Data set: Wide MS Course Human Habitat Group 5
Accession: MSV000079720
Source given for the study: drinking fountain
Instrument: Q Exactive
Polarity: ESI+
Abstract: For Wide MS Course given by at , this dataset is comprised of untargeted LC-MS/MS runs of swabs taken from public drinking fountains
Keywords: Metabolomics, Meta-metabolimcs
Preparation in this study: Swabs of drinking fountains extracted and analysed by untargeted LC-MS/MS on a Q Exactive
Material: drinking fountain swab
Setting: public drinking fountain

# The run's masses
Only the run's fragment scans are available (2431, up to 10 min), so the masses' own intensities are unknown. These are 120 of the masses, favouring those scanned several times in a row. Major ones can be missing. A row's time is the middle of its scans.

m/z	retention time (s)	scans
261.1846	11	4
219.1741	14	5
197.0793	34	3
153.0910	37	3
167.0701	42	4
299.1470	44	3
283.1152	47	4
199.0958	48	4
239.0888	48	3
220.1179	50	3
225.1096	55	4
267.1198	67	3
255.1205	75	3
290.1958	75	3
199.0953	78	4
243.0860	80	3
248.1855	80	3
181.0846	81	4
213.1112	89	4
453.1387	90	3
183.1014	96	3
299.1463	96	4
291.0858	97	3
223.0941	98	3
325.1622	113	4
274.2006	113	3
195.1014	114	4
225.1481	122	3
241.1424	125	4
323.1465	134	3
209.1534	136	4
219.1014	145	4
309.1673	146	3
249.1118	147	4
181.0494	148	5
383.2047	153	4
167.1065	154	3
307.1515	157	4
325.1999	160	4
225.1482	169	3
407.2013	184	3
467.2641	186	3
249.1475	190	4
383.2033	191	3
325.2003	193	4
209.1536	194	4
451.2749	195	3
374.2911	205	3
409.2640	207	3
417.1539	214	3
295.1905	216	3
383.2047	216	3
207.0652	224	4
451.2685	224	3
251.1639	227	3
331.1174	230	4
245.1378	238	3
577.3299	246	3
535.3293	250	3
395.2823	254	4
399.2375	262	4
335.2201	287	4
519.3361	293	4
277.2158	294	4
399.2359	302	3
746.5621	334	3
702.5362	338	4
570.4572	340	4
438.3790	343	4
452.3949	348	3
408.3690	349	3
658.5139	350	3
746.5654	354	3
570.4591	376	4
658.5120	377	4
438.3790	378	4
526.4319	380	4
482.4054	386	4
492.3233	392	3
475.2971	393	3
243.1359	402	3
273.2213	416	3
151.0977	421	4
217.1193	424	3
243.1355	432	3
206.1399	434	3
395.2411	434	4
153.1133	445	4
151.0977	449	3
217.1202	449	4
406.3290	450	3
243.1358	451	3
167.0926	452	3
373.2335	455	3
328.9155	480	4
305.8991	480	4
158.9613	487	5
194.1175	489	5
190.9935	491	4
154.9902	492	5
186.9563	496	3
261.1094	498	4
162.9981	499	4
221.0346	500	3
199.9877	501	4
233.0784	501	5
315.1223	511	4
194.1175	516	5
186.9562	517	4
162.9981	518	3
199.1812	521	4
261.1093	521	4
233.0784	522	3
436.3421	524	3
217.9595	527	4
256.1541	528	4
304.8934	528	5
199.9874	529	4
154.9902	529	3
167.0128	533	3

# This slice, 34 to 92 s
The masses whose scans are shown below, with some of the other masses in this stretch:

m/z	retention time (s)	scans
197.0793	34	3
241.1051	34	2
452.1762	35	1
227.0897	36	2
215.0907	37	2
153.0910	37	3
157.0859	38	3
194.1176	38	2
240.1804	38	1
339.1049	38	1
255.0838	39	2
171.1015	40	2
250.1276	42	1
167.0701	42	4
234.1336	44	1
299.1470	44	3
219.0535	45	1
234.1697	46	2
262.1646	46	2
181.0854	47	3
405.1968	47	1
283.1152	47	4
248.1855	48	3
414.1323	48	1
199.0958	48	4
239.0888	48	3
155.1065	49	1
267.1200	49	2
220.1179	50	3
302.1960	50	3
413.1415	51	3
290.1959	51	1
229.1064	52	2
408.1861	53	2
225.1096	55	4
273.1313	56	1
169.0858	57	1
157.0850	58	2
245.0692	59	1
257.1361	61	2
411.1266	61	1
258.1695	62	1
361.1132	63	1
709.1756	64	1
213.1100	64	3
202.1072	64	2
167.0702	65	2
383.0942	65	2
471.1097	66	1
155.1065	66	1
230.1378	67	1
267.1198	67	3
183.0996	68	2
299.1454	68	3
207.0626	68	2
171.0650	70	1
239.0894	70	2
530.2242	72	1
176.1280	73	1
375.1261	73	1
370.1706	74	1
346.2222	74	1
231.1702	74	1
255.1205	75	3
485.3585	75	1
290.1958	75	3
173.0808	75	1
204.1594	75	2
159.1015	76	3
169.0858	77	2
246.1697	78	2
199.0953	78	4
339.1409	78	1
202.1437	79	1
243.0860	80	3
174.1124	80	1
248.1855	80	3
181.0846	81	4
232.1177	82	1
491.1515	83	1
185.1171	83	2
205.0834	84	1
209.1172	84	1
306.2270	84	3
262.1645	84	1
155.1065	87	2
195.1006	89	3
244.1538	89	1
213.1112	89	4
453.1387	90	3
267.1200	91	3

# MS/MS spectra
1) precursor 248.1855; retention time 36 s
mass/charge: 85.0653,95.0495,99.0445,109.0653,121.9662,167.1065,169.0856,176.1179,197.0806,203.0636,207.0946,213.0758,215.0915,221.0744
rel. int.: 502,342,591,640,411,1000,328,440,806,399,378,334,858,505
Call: Best ion formula, uncertain: C12H26NO4+. A better scan would help confirm this. Some main peaks are unassigned, so the spectrum may be mixed.

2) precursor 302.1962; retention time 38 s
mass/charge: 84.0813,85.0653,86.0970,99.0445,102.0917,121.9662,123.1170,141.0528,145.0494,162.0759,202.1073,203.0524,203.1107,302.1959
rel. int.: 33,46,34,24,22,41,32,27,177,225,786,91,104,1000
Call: [M+H]+ of C15H27NO5, probably CC1(C)CC(O)CC(C)(C)N1CCOC(=O)CCC(=O)O. Confidence 0.71.
Annotated peaks:
  84.0813 C5H10N+ tetrahydropyridinium (piperidine type)
  85.0653 C5H9O+
  86.0970 C5H12N+
  123.1170 C9H15+
  145.0494 C6H9O4+
  162.0759 C6H12NO4+
  202.1073 C9H16NO4+
  302.1959 precursor
Ranked candidates for C15H27NO5 [M+H]+:
  71% CC1(C)CC(O)CC(C)(C)N1CCOC(=O)CCC(=O)O
  29% other

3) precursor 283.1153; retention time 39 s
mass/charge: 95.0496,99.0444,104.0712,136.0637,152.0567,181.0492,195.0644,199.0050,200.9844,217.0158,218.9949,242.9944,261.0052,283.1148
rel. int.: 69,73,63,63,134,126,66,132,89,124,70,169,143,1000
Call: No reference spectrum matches. No confident formula. Small ions: 104.0712 C4H10NO2+, 99.0444 C5H7O2+, 95.0496 C6H7O+.

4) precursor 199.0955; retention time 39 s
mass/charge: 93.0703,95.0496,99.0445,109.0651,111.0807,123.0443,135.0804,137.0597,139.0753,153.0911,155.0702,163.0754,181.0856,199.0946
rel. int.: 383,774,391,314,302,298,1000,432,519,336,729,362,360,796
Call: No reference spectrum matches. Candidate ion formulas, none certain: C10H15O4+ 0.88. If right, neutral C10H14O4, [M+H]+. Under C10H15O4+: assigned product ions: 181.0856 C10H13O3+, 163.0754 C10H11O2+, 155.0702 C8H11O3+, 139.0753 C8H11O2+, 137.0597 C8H9O2+, 123.0443 C7H7O2+, 111.0807 C7H11O+, 109.0651 C7H9O+, 99.0445 C5H7O2+, 95.0496 C6H7O+, 93.0703 C7H9+. Precursor loses H2O to 181.0856, 2 H2O to 163.0754, C2H4O2 to 139.0753.

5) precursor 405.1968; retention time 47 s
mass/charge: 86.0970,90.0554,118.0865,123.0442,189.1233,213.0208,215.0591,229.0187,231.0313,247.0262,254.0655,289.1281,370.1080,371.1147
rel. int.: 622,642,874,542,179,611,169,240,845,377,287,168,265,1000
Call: C16H29N4O8+; most likely C16H28N4O8 as [M+H]+. No structure assigned. Confidence 0.95.
Annotated peaks:
  86.0970 C5H12N+
  90.0554 C3H8NO2+
  118.0865 C5H12NO2+
  123.0442 C7H7O2+
  189.1233 C8H17N2O3+
  289.1281 C13H21O7+

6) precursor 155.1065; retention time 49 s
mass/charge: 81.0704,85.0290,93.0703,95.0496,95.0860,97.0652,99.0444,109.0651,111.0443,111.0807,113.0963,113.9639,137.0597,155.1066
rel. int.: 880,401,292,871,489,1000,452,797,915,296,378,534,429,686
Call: The ion is C9H15O2+. Confidence 1.00.
Annotated peaks:
  81.0704 C6H9+ (C3H6O2 lost)
  85.0290 C4H5O2+ (C5H10 lost)
  93.0703 C7H9+ (C2H6O2 lost)
  95.0496 C6H7O+ (C3H8O lost)
  95.0860 C7H11+ (C2H4O2 lost)
  97.0652 C6H9O+ (C3H6O lost)
  99.0444 C5H7O2+ (C4H8 lost)
  109.0651 C7H9O+ (C2H6O lost)
  111.0443 C6H7O2+ (C3H8 lost)
  111.0807 C7H11O+ (C2H4O lost)
  113.0963 C7H13O+ (C2H2O lost)
  155.1066 precursor

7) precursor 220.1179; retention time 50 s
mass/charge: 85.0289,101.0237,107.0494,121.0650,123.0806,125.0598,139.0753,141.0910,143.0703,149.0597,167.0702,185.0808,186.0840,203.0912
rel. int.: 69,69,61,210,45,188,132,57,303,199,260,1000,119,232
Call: The ion is C9H18NO5+. Confidence 1.00.
Annotated peaks:
  85.0289 C4H5O2+
  101.0237 C4H5O3+
  107.0494 C7H7O+
  121.0650 C8H9O+
  125.0598 C7H9O2+
  139.0753 C8H11O2+
  141.0910 C8H13O2+ (CH5NO3 lost)
  143.0703 C7H11O3+ (C2H7NO2 lost)
  149.0597 C9H9O2+
  167.0702 C9H11O3+ (2 H2O + NH3 lost)
  185.0808 C9H13O4+ (H2O + NH3 lost)
  203.0912 C9H15O5+ (NH3 lost)

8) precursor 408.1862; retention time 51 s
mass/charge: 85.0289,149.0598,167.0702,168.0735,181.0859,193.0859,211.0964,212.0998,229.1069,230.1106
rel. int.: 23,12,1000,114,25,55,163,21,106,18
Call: [M+NH4]+ of C17H26O10; a weak lead is COc1cc(CC(O)CO)cc(OC)c1OC1OC(CO)C(O)C(O)C1O or something close to it. Confidence 0.53.
Annotated peaks:
  167.0702 C9H11O3+
  193.0859 C11H13O3+
  211.0964 C11H15O4+
  229.1069 C11H17O5+

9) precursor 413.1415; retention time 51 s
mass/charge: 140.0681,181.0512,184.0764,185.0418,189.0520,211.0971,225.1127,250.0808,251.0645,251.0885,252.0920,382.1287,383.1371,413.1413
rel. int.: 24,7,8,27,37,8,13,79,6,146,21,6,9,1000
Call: Elutes with scan 8, and together they fit one molecule, C17H26O10, as [M+NH4]+ there and [M+Na]+ here. That would make the ion C17H26NaO10+.
Annotated peaks:
  185.0418 C6H10NaO5+
  189.0520 C9H10NaO3+
  211.0971 C11H15O4+
  225.1127 C12H17O4+
  250.0808 C11H15NaO5+•
  251.0885 C11H16NaO5+
  413.1413 precursor
Ranked candidates for C17H26O10 [M+Na]+:
  48% COc1cc(CC(O)CO)cc(OC)c1OC1OC(CO)C(O)C(O)C1O
  52% other

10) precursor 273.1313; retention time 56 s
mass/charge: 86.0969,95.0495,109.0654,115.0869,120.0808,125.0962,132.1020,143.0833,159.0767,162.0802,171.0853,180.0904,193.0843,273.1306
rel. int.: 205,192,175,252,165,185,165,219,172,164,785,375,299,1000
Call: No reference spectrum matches. No confident formula. Small ions: 132.1020 C6H14NO2+, 120.0808 C8H10N+, 115.0869 C5H11N2O+, 109.0654 C7H9O+, 95.0495 C6H7O+, 86.0969 C5H12N+.

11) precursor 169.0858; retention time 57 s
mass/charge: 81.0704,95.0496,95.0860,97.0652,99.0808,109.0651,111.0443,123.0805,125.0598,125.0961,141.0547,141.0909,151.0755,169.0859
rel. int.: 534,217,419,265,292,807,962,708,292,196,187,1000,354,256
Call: The ion is C9H13O3+. Confidence 1.00.
Annotated peaks:
  81.0704 C6H9+ (C3H4O3 lost)
  95.0496 C6H7O+ (C3H6O2 lost)
  95.0860 C7H11+ (C2H2O3 lost)
  97.0652 C6H9O+ (C3H4O2 lost)
  99.0808 C6H11O+ (C3H2O2 lost)
  109.0651 C7H9O+ (C2H4O2 lost)
  111.0443 C6H7O2+ (C3H6O lost)
  125.0598 C7H9O2+ (C2H4O lost)
  141.0547 C7H9O3+ (C2H4 lost)
  141.0909 C8H13O2+ (CO lost)
  151.0755 C9H11O2+ (H2O lost)
  169.0859 precursor

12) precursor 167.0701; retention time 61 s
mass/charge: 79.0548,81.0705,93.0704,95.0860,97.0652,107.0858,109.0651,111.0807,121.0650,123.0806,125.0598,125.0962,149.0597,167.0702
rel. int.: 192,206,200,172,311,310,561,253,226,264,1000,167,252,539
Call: The ion is C9H11O3+. Confidence 1.00.
Annotated peaks:
  79.0548 C6H7+ (C3H4O3 lost)
  81.0705 C6H9+ (C3H2O3 lost)
  93.0704 C7H9+ (C2H2O3 lost)
  95.0860 C7H11+ (C2O3 lost)
  97.0652 C6H9O+ (C3H2O2 lost)
  109.0651 C7H9O+ (C2H2O2 lost)
  111.0807 C7H11O+ (C2O2 lost)
  121.0650 C8H9O+ (CH2O2 lost)
  125.0598 C7H9O2+ (C2H2O lost)
  149.0597 C9H9O2+ (H2O lost)
  167.0702 precursor

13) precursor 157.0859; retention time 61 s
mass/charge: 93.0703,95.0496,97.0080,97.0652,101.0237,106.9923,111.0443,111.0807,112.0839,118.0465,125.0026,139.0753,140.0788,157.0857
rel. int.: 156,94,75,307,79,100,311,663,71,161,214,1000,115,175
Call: C8H13O3+; most likely C8H12O3 as [M+H]+. No structure assigned. Confidence 0.86.
Annotated peaks:
  93.0703 C7H9+ (CH2O2 + H2O lost)
  95.0496 C6H7O+ (C2H6O2 lost)
  97.0652 C6H9O+ (C2H4O2 lost)
  101.0237 C4H5O3+ (C4H8 lost)
  111.0443 C6H7O2+ (C2H6O lost)
  111.0807 C7H11O+ (CH2O2 lost)
  139.0753 C8H11O2+ (H2O lost)
  157.0857 precursor

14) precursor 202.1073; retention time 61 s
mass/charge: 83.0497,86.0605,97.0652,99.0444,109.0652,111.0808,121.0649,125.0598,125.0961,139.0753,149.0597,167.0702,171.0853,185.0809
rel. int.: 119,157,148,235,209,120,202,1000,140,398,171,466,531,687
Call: C9H16NO4+; most likely C9H12O4 as [M+NH4]+. No structure assigned. Confidence 0.93.
Annotated peaks:
  83.0497 C5H7O+
  97.0652 C6H9O+
  99.0444 C5H7O2+
  109.0652 C7H9O+ (C2H7NO3 lost)
  111.0808 C7H11O+ (C2H5NO3 lost)
  121.0649 C8H9O+
  125.0598 C7H9O2+ (C2H7NO2 lost)
  139.0753 C8H11O2+ (CH5NO2 lost)
  149.0597 C9H9O2+ (2 H2O + NH3 lost)
  167.0702 C9H11O3+ (H2O + NH3 lost)
  185.0809 C9H13O4+ (NH3 lost)

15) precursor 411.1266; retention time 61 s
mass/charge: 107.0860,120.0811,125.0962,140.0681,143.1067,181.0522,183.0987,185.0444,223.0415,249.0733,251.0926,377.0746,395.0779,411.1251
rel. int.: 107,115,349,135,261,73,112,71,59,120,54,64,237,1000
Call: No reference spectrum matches. No confident formula. Precursor loses C6H10O5 to 249.0733. Small ions: 143.1067 C8H15O2+, 120.0811 C8H10N+, 107.0860 C8H11+.

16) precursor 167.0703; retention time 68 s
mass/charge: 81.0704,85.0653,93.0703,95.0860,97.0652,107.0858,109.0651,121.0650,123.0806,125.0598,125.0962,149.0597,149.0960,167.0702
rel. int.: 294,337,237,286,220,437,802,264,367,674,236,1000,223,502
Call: The ion is C9H11O3+. Confidence 1.00.
Annotated peaks:
  81.0704 C6H9+ (C3H2O3 lost)
  85.0653 C5H9O+ (C4H2O2 lost)
  93.0703 C7H9+ (C2H2O3 lost)
  95.0860 C7H11+ (C2O3 lost)
  97.0652 C6H9O+ (C3H2O2 lost)
  109.0651 C7H9O+ (C2H2O2 lost)
  121.0650 C8H9O+ (CH2O2 lost)
  125.0598 C7H9O2+ (C2H2O lost)
  149.0597 C9H9O2+ (H2O lost)
  167.0702 precursor

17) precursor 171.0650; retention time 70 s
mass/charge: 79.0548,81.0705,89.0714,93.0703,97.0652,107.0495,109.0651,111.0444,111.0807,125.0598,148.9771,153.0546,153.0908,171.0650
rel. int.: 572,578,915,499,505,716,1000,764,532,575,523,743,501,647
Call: C8H11O4+; most likely C8H10O4 as [M+H]+. No structure assigned. Confidence 0.94.
Annotated peaks:
  79.0548 C6H7+ (C2H4O4 lost)
  81.0705 C6H9+ (C2H2O4 lost)
  93.0703 C7H9+ (CH2O4 lost)
  97.0652 C6H9O+ (C2H2O3 lost)
  107.0495 C7H7O+ (CH2O2 + H2O lost)
  109.0651 C7H9O+ (CH2O3 lost)
  111.0444 C6H7O2+ (C2H4O2 lost)
  125.0598 C7H9O2+ (CH2O2 lost)
  153.0546 C8H9O3+ (H2O lost)
  171.0650 precursor
Ranked candidates for C8H10O4 [M+H]+:
  17% 3,4-dihydroxyphenylglycol, OCC(O)c1ccc(O)c(O)c1
  83% other

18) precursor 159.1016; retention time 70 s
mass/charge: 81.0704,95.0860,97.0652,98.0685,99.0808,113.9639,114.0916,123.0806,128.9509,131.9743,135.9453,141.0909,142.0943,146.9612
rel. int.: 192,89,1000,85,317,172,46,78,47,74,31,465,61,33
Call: C8H15O3+; most likely C8H14O3 as [M+H]+. No structure assigned. Confidence 0.98.
Annotated peaks:
  81.0704 C6H9+ (C2H6O3 lost)
  95.0860 C7H11+ (CH2O2 + H2O lost)
  97.0652 C6H9O+ (C2H6O2 lost)
  99.0808 C6H11O+ (C2H4O2 lost)
  141.0909 C8H13O2+ (H2O lost)

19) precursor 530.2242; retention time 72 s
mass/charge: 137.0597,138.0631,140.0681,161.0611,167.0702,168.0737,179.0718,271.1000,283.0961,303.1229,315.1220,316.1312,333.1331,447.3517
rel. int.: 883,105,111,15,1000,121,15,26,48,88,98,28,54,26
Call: C24H36NO12+; most likely C24H32O12 as [M+NH4]+. No structure assigned. Confidence 0.99.
Annotated peaks:
  137.0597 C8H9O2+
  167.0702 C9H11O3+
  283.0961 C17H15O4+
  303.1229 C17H19O5+
  333.1331 C18H21O6+

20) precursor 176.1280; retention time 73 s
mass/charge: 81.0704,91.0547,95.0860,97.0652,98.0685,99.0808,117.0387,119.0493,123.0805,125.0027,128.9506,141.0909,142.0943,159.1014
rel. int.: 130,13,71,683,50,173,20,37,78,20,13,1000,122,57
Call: Elutes with scan 18, and together they fit one molecule, C8H14O3, as [M+H]+ there and [M+NH4]+ here. So this ion is probably C8H18NO3+.
Annotated peaks:
  81.0704 C6H9+
  95.0860 C7H11+
  97.0652 C6H9O+
  99.0808 C6H11O+ (C2H7NO2 lost)
  141.0909 C8H13O2+ (H2O + NH3 lost)
  159.1014 C8H15O3+ (NH3 lost)
Ranked candidates for C8H14O3 [M+NH4]+:
  5% 5-ethyl-5-[(1R)-1-hydroxyethyl]oxolan-2-one, CCC1(C(C)O)CCC(=O)O1
  5% 4-ethyl-5-oxohexanoic acid, CCC(CCC(=O)O)C(C)=O
  4% 6-(1-hydroxyethyl)-5-methyloxan-2-one, CC(O)C1OC(=O)CCC1C
  86% other

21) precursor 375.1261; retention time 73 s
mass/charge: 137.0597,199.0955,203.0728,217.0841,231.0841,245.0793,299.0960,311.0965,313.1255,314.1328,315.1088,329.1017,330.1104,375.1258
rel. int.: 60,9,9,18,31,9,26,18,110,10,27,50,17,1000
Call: C14H24NaO10+; most likely C14H24O10 as [M+Na]+. No structure assigned. Confidence 0.91.
Annotated peaks:
  137.0597 C8H9O2+
  199.0955 C10H15O4+
  231.0841 C8H16NaO6+
  299.0960 C10H19O10+ (C4H5Na lost)
  311.0965 C11H19O10+ (C3H5Na lost)
  313.1255 C13H22NaO7+ (CH2O3 lost)
  315.1088 C14H19O8+
  375.1258 precursor

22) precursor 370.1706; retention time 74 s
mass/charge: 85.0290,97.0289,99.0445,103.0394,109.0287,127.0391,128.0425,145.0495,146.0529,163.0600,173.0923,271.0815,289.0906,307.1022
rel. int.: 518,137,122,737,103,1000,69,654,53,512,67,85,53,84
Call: Appears at about the same time as scan 21, and together they fit one molecule, C14H24O10, as [M+Na]+ there and [M+NH4]+ here. That would make the ion C14H28NO10+.
Annotated peaks:
  85.0290 C4H5O2+
  97.0289 C5H5O2+
  99.0445 C5H7O2+
  103.0394 C4H7O3+
  109.0287 C6H5O2+
  127.0391 C6H7O3+
  145.0495 C6H9O4+
  163.0600 C6H11O5+
  271.0815 C12H15O7+
  289.0906 C12H17O8+
  307.1022 C12H19O9+
Ranked candidates for C14H24O10 [M+NH4]+:
  23% CCOC1OC(COC(=O)CC(C)(O)CC(=O)O)C(O)C(O)C1O
  7% CCOC1OC(CO)C(OC(=O)CC(C)(O)CC(=O)O)C(O)C1O
  70% other

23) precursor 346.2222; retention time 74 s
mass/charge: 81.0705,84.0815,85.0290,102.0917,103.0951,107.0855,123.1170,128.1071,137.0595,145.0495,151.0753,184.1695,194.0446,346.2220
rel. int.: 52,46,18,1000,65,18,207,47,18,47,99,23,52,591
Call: C17H32NO6+; most likely C17H31NO6 as [M+H]+. No structure assigned. Confidence 0.98.
Annotated peaks:
  81.0705 C6H9+
  84.0815 C5H10N+
  102.0917 C5H12NO+
  123.1170 C9H15+
  128.1071 C7H14NO+
  145.0495 C6H9O4+
  151.0753 C9H11O2+
  346.2220 precursor
Ranked candidates for C17H31NO6 [M+H]+:
  16% CC1(C)CC(OC(=O)CCC(=O)OCCO)CC(C)(C)N1CCO (in silico)
  5% CC1(C)CC(OCCOC(=O)CCC(=O)O)CC(C)(C)N1CCO (in silico)
  79% other

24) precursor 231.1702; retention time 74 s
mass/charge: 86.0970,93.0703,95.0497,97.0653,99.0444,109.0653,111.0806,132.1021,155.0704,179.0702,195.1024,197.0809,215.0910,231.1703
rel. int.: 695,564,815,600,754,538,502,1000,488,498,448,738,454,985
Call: C11H23N2O3+; most likely C11H22N2O3 as [M+H]+. No structure assigned. Confidence 0.95.
Annotated peaks:
  86.0970 C5H12N+
  93.0703 C7H9+
  95.0497 C6H7O+
  97.0653 C6H9O+
  99.0444 C5H7O2+
  109.0653 C7H9O+
  111.0806 C7H11O+
  132.1021 C6H14NO2+ (C5H9NO lost)
  231.1703 precursor

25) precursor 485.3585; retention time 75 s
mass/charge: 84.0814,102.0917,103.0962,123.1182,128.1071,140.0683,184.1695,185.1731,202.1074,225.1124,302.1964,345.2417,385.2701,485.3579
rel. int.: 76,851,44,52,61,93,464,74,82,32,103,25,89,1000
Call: C26H49N2O6+; most likely C26H48N2O6 as [M+H]+. No structure assigned. Confidence 0.97.
Annotated peaks:
  84.0814 C5H10N+
  102.0917 C5H12NO+
  128.1071 C7H14NO+
  184.1695 C11H22NO+
  202.1074 C9H16NO4+
  302.1964 C15H28NO5+
  385.2701 C20H37N2O5+
  485.3579 precursor
Ranked candidates for C26H48N2O6 [M+H]+:
  49% CC1(C)CC(OC(=O)CCC(=O)OC2CC(C)(C)N(CCO)C(C)(C)C2)CC(C)(C)N1CCO
  5% CCON1C(C)(C)CC(OC(=O)CCC(=O)OC2CC(C)(C)N(OCC)C(C)(C)C2)CC1(C)C
  46% other

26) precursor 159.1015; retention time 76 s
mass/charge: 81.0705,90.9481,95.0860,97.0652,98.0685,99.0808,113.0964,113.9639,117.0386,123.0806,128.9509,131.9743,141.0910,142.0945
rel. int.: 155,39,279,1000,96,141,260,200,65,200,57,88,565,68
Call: C8H15O3+; most likely C8H14O3 as [M+H]+. No structure assigned. Confidence 0.92.
Annotated peaks:
  81.0705 C6H9+ (C2H6O3 lost)
  95.0860 C7H11+ (CH2O2 + H2O lost)
  97.0652 C6H9O+ (C2H6O2 lost)
  99.0808 C6H11O+ (C2H4O2 lost)
  113.0964 C7H13O+ (CH2O2 lost)
  141.0910 C8H13O2+ (H2O lost)

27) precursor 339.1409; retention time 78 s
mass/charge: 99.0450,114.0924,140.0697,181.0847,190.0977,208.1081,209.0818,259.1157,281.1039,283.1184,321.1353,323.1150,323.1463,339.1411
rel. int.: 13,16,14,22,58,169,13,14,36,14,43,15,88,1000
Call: Best ion formula, uncertain: C15H24NaO7+. The call may need more than this one scan.

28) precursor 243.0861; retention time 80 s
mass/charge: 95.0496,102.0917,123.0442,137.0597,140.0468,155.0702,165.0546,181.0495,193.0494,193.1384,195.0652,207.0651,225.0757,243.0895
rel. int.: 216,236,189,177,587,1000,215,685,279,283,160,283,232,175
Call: C11H15O6+; most likely C11H14O6 as [M+H]+. No structure assigned. Confidence 0.96.
Annotated peaks:
  95.0496 C6H7O+
  123.0442 C7H7O2+
  137.0597 C8H9O2+
  140.0468 C7H8O3+•
  155.0702 C8H11O3+ (C3H4O3 lost)
  165.0546 C9H9O3+ (C2H6O3 lost)
  181.0495 C9H9O4+ (C2H6O2 lost)
  193.0494 C10H9O4+
  195.0652 C10H11O4+ (CH4O2 lost)
  207.0651 C11H11O4+ (2 H2O lost)
  225.0757 C11H13O5+ (H2O lost)
Ranked candidates for C11H14O6 [M+H]+:
  48% 2,3-dihydroxy-1-(4-hydroxy-3,5-dimethoxyphenyl)propan-1-one, COc1cc(C(=O)C(O)CO)cc(OC)c1O
  4% methyl 2-hydroxy-2-(4-hydroxy-3,5-dimethoxyphenyl)acetate, COC(=O)C(O)c1cc(OC)c(O)c(OC)c1
  48% other

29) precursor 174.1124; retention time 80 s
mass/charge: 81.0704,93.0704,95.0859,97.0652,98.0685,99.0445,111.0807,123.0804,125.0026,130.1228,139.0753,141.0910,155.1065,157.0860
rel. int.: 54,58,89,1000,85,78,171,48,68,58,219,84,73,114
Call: C8H16NO3+; most likely C8H12O3 as [M+NH4]+. No structure assigned. Confidence 0.77.
Annotated peaks:
  81.0704 C6H9+ (C2H7NO3 lost)
  93.0704 C7H9+
  95.0859 C7H11+ (CH5NO3 lost)
  97.0652 C6H9O+ (C2H7NO2 lost)
  99.0445 C5H7O2+ (C3H9NO lost)
  111.0807 C7H11O+ (CH5NO2 lost)
  139.0753 C8H11O2+ (H2O + NH3 lost)
  157.0860 C8H13O3+ (NH3 lost)

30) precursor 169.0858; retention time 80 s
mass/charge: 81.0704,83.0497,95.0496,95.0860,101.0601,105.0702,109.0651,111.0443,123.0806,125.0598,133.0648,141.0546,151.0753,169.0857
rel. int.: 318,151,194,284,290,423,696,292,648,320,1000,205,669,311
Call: The ion is C9H13O3+. Confidence 1.00.
Annotated peaks:
  81.0704 C6H9+ (C3H4O3 lost)
  83.0497 C5H7O+ (C4H6O2 lost)
  95.0496 C6H7O+ (C3H6O2 lost)
  95.0860 C7H11+ (C2H2O3 lost)
  101.0601 C5H9O2+ (C4H4O lost)
  105.0702 C8H9+ (CH2O2 + H2O lost)
  109.0651 C7H9O+ (C2H4O2 lost)
  111.0443 C6H7O2+ (C3H6O lost)
  125.0598 C7H9O2+ (C2H4O lost)
  133.0648 C9H9O+ (2 H2O lost)
  141.0546 C7H9O3+ (C2H4 lost)
  151.0753 C9H11O2+ (H2O lost)
  169.0857 precursor

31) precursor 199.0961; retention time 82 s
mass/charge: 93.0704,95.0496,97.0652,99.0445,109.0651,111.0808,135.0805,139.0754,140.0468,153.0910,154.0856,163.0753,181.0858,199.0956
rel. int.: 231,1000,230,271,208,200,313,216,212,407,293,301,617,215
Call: The ion is C10H15O4+. Confidence 1.00.
Annotated peaks:
  93.0704 C7H9+
  95.0496 C6H7O+
  97.0652 C6H9O+
  99.0445 C5H7O2+
  109.0651 C7H9O+ (C3H6O3 lost)
  111.0808 C7H11O+ (C3H4O3 lost)
  139.0754 C8H11O2+ (C2H4O2 lost)
  140.0468 C7H8O3+•
  163.0753 C10H11O2+ (2 H2O lost)
  181.0858 C10H13O3+ (H2O lost)
  199.0956 precursor

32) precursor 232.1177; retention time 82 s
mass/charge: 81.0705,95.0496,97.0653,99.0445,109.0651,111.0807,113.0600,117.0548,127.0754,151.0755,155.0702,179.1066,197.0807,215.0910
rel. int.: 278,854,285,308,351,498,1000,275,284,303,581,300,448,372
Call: C10H18NO5+; most likely C10H14O5 as [M+NH4]+. No structure assigned. Confidence 0.98.
Annotated peaks:
  81.0705 C6H9+
  95.0496 C6H7O+
  97.0653 C6H9O+
  99.0445 C5H7O2+
  109.0651 C7H9O+
  111.0807 C7H11O+
  113.0600 C6H9O2+
  117.0548 C5H9O3+
  127.0754 C7H11O2+
  151.0755 C9H11O2+
  155.0702 C8H11O3+ (C2H7NO2 lost)
  197.0807 C10H13O4+ (H2O + NH3 lost)
  215.0910 C10H15O5+ (NH3 lost)

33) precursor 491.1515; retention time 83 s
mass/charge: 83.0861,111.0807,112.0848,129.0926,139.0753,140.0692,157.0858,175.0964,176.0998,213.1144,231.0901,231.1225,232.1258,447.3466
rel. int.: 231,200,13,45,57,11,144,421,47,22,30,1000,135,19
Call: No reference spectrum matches. No confident formula. Small ions: 157.0858 C8H13O3+, 111.0807 C7H11O+, 83.0861 C6H11+.

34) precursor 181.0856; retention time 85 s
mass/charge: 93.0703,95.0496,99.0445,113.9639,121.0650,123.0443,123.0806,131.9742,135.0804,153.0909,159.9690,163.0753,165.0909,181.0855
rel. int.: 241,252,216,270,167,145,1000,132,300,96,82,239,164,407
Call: Best ion formula, uncertain: C10H13O3+. Confidence 0.88.
Annotated peaks:
  93.0703 C7H9+ (C3H4O3 lost)
  95.0496 C6H7O+ (C4H6O2 lost)
  99.0445 C5H7O2+ (C5H6O lost)
  121.0650 C8H9O+ (C2H4O2 lost)
  123.0443 C7H7O2+ (C3H6O lost)
  163.0753 C10H11O2+ (H2O lost)
  181.0855 precursor

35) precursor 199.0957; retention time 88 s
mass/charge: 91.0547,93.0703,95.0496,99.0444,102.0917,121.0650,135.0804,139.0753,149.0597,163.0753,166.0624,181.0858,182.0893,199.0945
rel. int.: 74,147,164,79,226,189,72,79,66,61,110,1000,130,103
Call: The ion is C10H15O4+. Confidence 1.00.
Annotated peaks:
  91.0547 C7H7+
  93.0703 C7H9+
  95.0496 C6H7O+
  99.0444 C5H7O2+
  121.0650 C8H9O+ (C2H6O3 lost)
  139.0753 C8H11O2+ (C2H4O2 lost)
  149.0597 C9H9O2+
  163.0753 C10H11O2+ (2 H2O lost)
  166.0624 C9H10O3+•
  181.0858 C10H13O3+ (H2O lost)
  199.0945 precursor

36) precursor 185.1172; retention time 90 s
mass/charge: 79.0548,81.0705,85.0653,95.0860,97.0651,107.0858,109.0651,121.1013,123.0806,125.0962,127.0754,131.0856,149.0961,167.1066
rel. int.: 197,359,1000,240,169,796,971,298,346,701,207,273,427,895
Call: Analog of 6-[(2Z)-pent-2-en-1-yl]oxan-2-one (CCC=CCC1CCCC(=O)O1); mass difference +15.9949, +O. Ion C10H17O3+, neutral C10H16O3. The formula is firmer than the structure.
Annotated peaks:
  79.0548 C6H7+
  81.0705 C6H9+
  85.0653 C5H9O+
  95.0860 C7H11+ (C3H6O3 lost)
  97.0651 C6H9O+ (C4H8O2 lost)
  107.0858 C8H11+ (C2H6O3 lost)
  109.0651 C7H9O+ (C3H8O2 lost)
  127.0754 C7H11O2+ (C3H6O lost)
  167.1066 C10H15O2+ (H2O lost)

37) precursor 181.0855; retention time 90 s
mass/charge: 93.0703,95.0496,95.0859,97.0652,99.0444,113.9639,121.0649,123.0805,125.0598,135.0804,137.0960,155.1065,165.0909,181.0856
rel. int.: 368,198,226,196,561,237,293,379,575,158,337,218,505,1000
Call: Best ion formula, uncertain: C10H13O3+. Confidence 0.88.
Annotated peaks:
  93.0703 C7H9+ (C3H4O3 lost)
  95.0496 C6H7O+ (C4H6O2 lost)
  95.0859 C7H11+ (C3H2O3 lost)
  97.0652 C6H9O+ (C4H4O2 lost)
  99.0444 C5H7O2+ (C5H6O lost)
  121.0649 C8H9O+ (C2H4O2 lost)
  125.0598 C7H9O2+ (C3H4O lost)
  137.0960 C9H13O+ (CO2 lost)
  181.0856 precursor

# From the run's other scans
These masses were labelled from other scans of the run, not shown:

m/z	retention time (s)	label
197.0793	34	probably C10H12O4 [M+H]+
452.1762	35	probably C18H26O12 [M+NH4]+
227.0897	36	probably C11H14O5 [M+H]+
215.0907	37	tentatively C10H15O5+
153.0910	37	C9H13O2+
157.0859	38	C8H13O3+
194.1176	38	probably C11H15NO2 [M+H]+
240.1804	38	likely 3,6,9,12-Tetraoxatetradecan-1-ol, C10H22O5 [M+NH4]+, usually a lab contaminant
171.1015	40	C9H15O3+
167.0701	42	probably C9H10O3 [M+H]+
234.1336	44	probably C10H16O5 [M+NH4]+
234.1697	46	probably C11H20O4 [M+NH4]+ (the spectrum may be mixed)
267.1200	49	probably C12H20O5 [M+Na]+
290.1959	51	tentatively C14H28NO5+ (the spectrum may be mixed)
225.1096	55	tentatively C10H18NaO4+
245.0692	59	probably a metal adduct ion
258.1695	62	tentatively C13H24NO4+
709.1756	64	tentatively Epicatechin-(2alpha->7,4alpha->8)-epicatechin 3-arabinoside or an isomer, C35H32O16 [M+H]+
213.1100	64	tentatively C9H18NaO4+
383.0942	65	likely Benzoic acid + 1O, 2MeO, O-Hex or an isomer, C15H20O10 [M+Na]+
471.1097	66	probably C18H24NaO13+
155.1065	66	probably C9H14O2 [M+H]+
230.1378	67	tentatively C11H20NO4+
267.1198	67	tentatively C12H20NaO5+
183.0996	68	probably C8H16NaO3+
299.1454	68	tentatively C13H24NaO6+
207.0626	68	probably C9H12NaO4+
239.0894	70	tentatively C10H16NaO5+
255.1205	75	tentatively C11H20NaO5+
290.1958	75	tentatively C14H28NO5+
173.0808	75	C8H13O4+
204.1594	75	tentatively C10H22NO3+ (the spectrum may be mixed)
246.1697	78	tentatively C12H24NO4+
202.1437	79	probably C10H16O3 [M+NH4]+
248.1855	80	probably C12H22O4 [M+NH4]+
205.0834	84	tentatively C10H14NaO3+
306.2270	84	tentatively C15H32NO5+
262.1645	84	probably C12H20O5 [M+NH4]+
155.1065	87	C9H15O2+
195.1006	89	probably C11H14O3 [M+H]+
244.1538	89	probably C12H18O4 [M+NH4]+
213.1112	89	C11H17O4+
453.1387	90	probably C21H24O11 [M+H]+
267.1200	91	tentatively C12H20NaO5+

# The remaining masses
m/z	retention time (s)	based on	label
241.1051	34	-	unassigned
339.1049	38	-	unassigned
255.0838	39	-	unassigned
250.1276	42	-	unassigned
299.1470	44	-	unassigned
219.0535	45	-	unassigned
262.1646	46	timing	probably [M+NH4]+ of the molecule that gives 267.1200 (C12H20O5)
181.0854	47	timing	probably [M+H-2H2O]+ of the molecule that gives 234.1336 (C10H16O5)
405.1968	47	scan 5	probably C16H28N4O8 [M+H]+
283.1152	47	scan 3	unassigned
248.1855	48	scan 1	tentatively C12H26NO4+ (the spectrum may be mixed)
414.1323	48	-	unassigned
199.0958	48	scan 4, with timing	probably [M+H-H2O]+ of the molecule that gives 234.1336 (C10H16O5)
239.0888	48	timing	probably [M+Na]+ of the molecule that gives 234.1336 (C10H16O5)
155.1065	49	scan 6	C9H15O2+
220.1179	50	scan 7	C9H18NO5+
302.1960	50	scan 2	likely CC1(C)CC(O)CC(C)(C)N1CCOC(=O)CCC(=O)O, C15H27NO5 [M+H]+, usually a lab contaminant
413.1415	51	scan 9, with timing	probably [M+Na]+ of the molecule that gives 408.1861 (tentatively COc1cc(CC(O)CO)cc(OC)c1OC1OC(CO)C(O)C(O)C1O or an isomer)
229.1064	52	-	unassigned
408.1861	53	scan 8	tentatively COc1cc(CC(O)CO)cc(OC)c1OC1OC(CO)C(O)C(O)C1O or an isomer, C17H26O10 [M+NH4]+
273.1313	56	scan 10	unassigned
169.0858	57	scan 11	C9H13O3+
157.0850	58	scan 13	probably C8H12O3 [M+H]+
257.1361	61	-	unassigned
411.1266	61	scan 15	unassigned
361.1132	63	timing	probably [M+H]+ of the molecule that gives 383.0942 (likely Benzoic acid + 1O, 2MeO, O-Hex or an isomer)
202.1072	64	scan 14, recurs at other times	probably C9H12O4 [M+NH4]+ (perhaps background, or a peak's tail)
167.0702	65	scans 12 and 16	C9H11O3+
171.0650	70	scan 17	probably C8H10O4 [M+H]+
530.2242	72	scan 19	probably C24H32O12 [M+NH4]+
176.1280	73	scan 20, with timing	probably [M+NH4]+ of the molecule that gives 159.1015 (C8H14O3)
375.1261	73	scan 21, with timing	probably [M+Na]+ of the molecule that gives 370.1706 (C14H24O10)
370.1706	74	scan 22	probably C14H24O10 [M+NH4]+
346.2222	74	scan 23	probably C17H31NO6 [M+H]+
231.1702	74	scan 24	probably C11H22N2O3 [M+H]+
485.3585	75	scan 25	probably C26H48N2O6 [M+H]+
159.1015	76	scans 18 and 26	probably C8H14O3 [M+H]+
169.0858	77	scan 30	C9H13O3+
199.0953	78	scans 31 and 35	C10H15O4+
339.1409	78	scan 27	tentatively C15H24NaO7+
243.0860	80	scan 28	probably C11H14O6 [M+H]+
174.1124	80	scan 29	probably C8H12O3 [M+NH4]+
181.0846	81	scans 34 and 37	tentatively C10H13O3+
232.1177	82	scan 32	probably C10H14O5 [M+NH4]+
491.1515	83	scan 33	unassigned
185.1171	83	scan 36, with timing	probably [M+H]+ of the molecule that gives 202.1437 (C10H16O3)
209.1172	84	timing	probably [M+H-2H2O]+ of the molecule that gives 262.1645 (C12H20O5)

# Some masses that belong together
- At 44 s, 4 masses probably come from one molecule, C10H16O5: 234.1336 [M+NH4]+, 239.0888 [M+Na]+, 199.0958 [M+H-H2O]+ and 181.0854 [M+H-2H2O]+.
- At 49 s, 2 masses probably come from one molecule, C12H20O5: 267.1200 [M+Na]+ and 262.1646 [M+NH4]+.
- At 53 s, 2 masses probably come from one molecule, tentatively COc1cc(CC(O)CO)cc(OC)c1OC1OC(CO)C(O)C(O)C1O or an isomer (C17H26O10): 408.1861 [M+NH4]+ and 413.1415 [M+Na]+.
- At 65 s, 2 masses probably come from one molecule, likely Benzoic acid + 1O, 2MeO, O-Hex or an isomer (C15H20O10): 383.0942 [M+Na]+ and 361.1132 [M+H]+.
- At 74 s, 2 masses probably come from one molecule, C14H24O10: 370.1706 [M+NH4]+ and 375.1261 [M+Na]+.
- At 76 s, 2 masses probably come from one molecule, C8H14O3: 159.1015 [M+H]+ and 176.1280 [M+NH4]+.
- At 79 s, 2 masses probably come from one molecule, C10H16O3: 202.1437 [M+NH4]+ and 185.1171 [M+H]+.
- At 84 s, 2 masses probably come from one molecule, C12H20O5: 262.1645 [M+NH4]+ and 209.1172 [M+H-2H2O]+.